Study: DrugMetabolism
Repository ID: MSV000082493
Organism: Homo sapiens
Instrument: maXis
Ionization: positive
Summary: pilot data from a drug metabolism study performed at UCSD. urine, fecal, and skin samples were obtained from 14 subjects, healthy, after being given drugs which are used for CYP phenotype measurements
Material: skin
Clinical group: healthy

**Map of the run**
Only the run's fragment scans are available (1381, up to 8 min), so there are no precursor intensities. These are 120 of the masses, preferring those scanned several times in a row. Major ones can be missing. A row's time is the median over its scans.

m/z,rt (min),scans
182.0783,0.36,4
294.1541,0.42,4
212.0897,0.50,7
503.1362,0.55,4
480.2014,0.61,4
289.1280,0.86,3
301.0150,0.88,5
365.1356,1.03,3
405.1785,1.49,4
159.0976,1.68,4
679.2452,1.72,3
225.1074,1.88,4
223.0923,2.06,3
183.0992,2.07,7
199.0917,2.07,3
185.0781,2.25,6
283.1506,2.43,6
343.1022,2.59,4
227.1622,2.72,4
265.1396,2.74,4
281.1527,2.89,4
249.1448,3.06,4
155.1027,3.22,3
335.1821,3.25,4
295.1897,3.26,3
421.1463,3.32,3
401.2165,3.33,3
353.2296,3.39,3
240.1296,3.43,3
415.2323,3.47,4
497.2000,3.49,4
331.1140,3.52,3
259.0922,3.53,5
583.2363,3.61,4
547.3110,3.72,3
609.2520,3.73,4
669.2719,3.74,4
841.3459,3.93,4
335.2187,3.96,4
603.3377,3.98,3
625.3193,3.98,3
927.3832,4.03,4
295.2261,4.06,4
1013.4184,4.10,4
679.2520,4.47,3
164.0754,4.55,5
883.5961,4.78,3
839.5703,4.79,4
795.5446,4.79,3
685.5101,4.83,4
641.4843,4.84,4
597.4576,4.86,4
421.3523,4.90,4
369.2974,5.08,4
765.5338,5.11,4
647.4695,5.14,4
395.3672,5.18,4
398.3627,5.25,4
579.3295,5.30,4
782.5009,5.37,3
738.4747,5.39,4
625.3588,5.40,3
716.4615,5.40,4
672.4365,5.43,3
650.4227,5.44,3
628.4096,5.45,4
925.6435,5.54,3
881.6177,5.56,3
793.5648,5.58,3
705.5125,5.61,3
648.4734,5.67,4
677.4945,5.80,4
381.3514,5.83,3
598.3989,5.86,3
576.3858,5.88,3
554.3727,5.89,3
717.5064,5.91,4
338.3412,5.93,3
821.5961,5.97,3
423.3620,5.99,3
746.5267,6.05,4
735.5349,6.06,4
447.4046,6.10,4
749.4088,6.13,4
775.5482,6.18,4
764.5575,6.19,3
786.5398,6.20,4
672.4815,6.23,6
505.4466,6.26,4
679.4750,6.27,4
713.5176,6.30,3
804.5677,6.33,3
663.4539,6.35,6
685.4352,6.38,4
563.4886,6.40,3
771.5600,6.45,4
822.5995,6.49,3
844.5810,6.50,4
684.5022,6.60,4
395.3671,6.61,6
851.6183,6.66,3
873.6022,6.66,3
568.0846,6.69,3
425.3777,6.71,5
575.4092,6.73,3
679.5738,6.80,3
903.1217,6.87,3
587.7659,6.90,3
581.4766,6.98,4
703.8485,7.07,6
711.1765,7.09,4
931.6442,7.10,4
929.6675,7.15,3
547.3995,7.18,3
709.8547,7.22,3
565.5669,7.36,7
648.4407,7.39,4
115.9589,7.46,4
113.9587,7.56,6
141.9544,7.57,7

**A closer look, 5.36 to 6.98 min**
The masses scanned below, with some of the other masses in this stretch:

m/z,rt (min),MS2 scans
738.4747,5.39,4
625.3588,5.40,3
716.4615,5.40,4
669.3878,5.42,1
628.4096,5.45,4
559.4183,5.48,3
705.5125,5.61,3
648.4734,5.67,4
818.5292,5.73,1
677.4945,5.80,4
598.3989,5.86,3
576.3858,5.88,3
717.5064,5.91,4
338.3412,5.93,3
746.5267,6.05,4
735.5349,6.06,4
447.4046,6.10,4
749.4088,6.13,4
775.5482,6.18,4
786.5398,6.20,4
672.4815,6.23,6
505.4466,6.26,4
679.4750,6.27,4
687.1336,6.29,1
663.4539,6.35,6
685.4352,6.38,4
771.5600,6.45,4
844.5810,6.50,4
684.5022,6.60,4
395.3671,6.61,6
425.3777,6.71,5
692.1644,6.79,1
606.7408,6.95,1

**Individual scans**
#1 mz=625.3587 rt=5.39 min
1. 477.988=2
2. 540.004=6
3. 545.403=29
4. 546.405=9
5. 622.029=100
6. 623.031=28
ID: Ion formula probably C40H49O6+. The call may need more than this one scan. Much of the strong signal is not assigned to this ion.

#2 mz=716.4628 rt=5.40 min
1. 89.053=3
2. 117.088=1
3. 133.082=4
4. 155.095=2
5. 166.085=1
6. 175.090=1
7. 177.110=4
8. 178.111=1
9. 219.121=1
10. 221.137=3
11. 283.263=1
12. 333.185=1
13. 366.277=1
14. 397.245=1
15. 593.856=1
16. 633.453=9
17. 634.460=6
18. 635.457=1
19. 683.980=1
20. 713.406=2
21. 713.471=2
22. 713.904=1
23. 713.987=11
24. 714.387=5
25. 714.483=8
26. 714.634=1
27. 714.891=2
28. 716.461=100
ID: Ion formula probably C34H70NO12S+. A better scan would help confirm this.

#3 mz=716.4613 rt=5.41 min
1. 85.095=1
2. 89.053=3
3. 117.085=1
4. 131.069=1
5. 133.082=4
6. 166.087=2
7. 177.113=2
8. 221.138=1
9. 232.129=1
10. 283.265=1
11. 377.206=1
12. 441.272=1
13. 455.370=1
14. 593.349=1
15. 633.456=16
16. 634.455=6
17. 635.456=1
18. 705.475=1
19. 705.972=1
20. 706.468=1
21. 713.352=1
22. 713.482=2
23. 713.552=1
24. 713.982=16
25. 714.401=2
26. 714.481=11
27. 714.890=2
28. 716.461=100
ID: Ion formula probably C34H70NO12S+. A better scan would help confirm this.

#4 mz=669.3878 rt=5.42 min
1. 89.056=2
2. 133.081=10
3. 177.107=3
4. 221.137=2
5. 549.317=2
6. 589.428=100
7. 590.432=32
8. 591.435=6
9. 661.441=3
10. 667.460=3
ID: [M+Na]+ of C30H62O12S; a weak lead is CCCCCCCCCCCCCCOCCOCCOCCOCCOCCOCCOCCOCCOS(=O)(=O)O or something close to it.
Peak formulas, by exact mass:
589.428: C30H62NaO9+ (SO3 lost)

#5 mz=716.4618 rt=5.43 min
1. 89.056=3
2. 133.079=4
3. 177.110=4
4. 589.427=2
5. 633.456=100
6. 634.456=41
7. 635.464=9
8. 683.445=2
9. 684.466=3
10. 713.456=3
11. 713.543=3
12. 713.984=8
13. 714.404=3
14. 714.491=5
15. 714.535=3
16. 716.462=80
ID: Ion formula probably C34H70NO12S+. A better scan would help confirm this.
Peak formulas, by exact mass:
716.462: precursor
635.464: C34H67O10+ (H3NO2S lost)
633.456: C34H65O10+

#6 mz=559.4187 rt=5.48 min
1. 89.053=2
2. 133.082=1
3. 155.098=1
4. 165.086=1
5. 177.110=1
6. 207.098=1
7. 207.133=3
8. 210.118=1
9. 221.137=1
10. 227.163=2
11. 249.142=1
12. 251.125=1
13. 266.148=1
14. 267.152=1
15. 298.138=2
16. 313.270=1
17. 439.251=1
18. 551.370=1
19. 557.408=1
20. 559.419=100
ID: Ion C29H60NaO8+, likely [M+Na]+ of C29H60O8; structure open. Likely class: Organooxygen compounds. Another ion of the same compound would help confirm this.
Peak formulas, by exact mass:
559.419: precursor
313.270: C19H37O3+

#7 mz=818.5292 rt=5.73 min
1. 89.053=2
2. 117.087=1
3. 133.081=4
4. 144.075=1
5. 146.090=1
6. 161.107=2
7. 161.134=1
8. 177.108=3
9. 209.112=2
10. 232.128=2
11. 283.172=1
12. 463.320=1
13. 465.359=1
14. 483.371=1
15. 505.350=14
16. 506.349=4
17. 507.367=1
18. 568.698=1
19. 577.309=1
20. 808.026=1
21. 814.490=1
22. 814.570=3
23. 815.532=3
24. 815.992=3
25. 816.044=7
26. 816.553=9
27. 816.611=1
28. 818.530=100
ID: Small ions: 146.090 C5H12N3O2+, 144.075 C5H10N3O2+. Formula: undetermined. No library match.

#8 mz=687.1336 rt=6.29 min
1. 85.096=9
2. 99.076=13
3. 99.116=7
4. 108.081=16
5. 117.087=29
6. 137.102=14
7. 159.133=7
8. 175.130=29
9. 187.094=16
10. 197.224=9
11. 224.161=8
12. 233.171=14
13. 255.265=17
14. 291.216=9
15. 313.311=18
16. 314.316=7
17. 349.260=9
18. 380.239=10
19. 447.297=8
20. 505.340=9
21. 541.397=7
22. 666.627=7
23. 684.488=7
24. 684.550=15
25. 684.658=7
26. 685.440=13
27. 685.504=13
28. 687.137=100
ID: Small ions: 108.081 C7H10N+, 99.116 C7H15+. Formula: undetermined. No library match.

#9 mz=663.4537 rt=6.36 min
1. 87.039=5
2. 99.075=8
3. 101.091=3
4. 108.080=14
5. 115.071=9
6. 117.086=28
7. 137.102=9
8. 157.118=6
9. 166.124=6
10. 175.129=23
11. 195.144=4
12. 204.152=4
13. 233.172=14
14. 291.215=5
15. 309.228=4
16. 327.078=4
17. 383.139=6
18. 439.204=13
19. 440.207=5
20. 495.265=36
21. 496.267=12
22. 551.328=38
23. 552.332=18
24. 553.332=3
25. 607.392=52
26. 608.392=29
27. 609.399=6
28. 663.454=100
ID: [M+H]+ of C42H63O4P. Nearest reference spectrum Tris(2,4-di-tert-butylphenyl)phosphate, CC(C)(C)c1ccc(OP(=O)(Oc2ccc(C(C)(C)C)cc2C(C)(C)C)Oc2ccc(C(C)(C)C)cc2C(C)(C)C)c(C(C)(C)C)c1; the fit is partial, so an isomer is as likely.
Peak formulas, by exact mass:
663.454: precursor
607.392: C38H56O4P+ (C4H8 lost)
551.328: C34H48O4P+
495.265: C30H40O4P+
439.204: C26H32O4P+
383.139: C22H24O4P+

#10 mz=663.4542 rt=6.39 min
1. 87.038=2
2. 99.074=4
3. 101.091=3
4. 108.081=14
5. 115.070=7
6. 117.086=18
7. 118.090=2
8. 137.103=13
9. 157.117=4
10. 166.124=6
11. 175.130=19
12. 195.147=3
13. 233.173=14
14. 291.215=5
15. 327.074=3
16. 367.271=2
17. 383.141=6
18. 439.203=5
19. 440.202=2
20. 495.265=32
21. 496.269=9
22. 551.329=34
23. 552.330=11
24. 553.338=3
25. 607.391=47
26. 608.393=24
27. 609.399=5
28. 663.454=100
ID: Tentative: Tris(2,4-di-tert-butylphenyl)phosphate (C42H63O4P, [M+H]+), CC(C)(C)c1ccc(OP(=O)(Oc2ccc(C(C)(C)C)cc2C(C)(C)C)Oc2ccc(C(C)(C)C)cc2C(C)(C)C)c(C(C)(C)C)c1, or a close isomer.
Peak formulas, by exact mass:
663.454: precursor
607.391: C38H56O4P+ (C4H8 lost)
553.338: C34H50O4P+
551.329: C34H48O4P+
495.265: C30H40O4P+
439.203: C26H32O4P+
383.141: C22H24O4P+
327.074: C18H16O4P+

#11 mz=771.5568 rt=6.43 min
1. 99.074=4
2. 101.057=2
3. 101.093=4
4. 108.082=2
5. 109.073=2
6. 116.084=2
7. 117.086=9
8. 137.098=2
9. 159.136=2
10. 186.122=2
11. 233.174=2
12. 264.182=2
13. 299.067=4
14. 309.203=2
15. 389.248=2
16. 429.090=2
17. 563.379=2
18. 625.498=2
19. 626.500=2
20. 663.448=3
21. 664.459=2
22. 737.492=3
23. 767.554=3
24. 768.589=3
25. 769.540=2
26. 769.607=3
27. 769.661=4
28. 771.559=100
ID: Mass differences fit C6H10O4 to 625.498. Small ions: 108.082 C7H10N+. Formula: undetermined. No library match.

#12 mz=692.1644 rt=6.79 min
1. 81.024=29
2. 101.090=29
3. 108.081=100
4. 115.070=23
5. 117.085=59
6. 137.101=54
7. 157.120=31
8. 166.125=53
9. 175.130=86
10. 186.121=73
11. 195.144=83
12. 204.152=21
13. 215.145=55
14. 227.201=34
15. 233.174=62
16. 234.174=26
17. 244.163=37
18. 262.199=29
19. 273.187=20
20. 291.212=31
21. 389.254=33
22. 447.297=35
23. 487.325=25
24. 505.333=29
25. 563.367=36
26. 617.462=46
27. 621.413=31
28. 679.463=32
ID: Small ions: 108.081 C7H10N+. Formula: undetermined. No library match.

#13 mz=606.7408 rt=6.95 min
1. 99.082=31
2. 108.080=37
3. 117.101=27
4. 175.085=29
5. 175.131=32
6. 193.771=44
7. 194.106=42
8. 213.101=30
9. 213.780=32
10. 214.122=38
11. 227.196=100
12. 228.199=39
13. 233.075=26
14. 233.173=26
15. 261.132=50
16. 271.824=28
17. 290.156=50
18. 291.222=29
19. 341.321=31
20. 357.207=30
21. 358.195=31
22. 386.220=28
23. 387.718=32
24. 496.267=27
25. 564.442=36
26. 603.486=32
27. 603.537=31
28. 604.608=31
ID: Small ions: 117.101 C5H13N2O+, 99.082 C6H11O+. Formula: undetermined. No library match.

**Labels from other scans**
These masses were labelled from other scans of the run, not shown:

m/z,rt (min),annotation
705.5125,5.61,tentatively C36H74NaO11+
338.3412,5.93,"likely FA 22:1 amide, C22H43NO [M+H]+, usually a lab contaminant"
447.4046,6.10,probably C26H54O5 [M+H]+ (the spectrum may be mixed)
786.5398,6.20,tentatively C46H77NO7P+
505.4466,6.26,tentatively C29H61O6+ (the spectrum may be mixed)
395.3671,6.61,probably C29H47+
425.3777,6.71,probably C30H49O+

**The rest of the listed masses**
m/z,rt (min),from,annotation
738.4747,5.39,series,"likely a PEG-type polymer or detergent, one of a series with steps of C2H4O"
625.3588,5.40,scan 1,tentatively C40H49O6+ (the spectrum may be mixed)
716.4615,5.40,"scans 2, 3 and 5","tentatively C34H70NO12S+, in a PEG-type series, so probably a contaminant"
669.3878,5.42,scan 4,"tentatively CCCCCCCCCCCCCCOCCOCCOCCOCCOCCOCCOCCOCCOS(=O)(=O)O or an isomer, C30H62O12S [M+Na]+, usually a lab contaminant"
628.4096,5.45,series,"likely a PEG-type polymer or detergent, one of a series with steps of C2H4O"
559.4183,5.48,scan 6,probably C29H60O8 [M+Na]+
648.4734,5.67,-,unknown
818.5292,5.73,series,"likely a PEG-type polymer or detergent, one of a series with steps of C2H4O"
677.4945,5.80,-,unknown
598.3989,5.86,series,"likely a PEG-type polymer or detergent, one of a series with steps of C2H4O"
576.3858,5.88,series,"likely a PEG-type polymer or detergent, one of a series with steps of C2H4O"
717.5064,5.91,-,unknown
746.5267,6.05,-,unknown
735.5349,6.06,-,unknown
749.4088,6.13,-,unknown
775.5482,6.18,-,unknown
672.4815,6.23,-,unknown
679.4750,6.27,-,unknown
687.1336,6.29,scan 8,unknown
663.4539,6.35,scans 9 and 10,"tentatively Tris(2,4-di-tert-butylphenyl)phosphate or an isomer, C42H63O4P [M+H]+, usually a lab contaminant"
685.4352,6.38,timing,"probably [M+Na]+ of the molecule that gives 663.4539 (tentatively Tris(2,4-di-tert-butylphenyl)phosphate or an isomer), usually a lab contaminant"
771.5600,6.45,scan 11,unknown
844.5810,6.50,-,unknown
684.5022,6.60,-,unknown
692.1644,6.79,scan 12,unknown
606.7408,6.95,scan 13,unknown

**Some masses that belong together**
- At 6.35 min, 2 masses probably come from one molecule, tentatively Tris(2,4-di-tert-butylphenyl)phosphate or an isomer (C42H63O4P), usually a lab contaminant: 663.4539 [M+H]+ and 685.4352 [M+Na]+.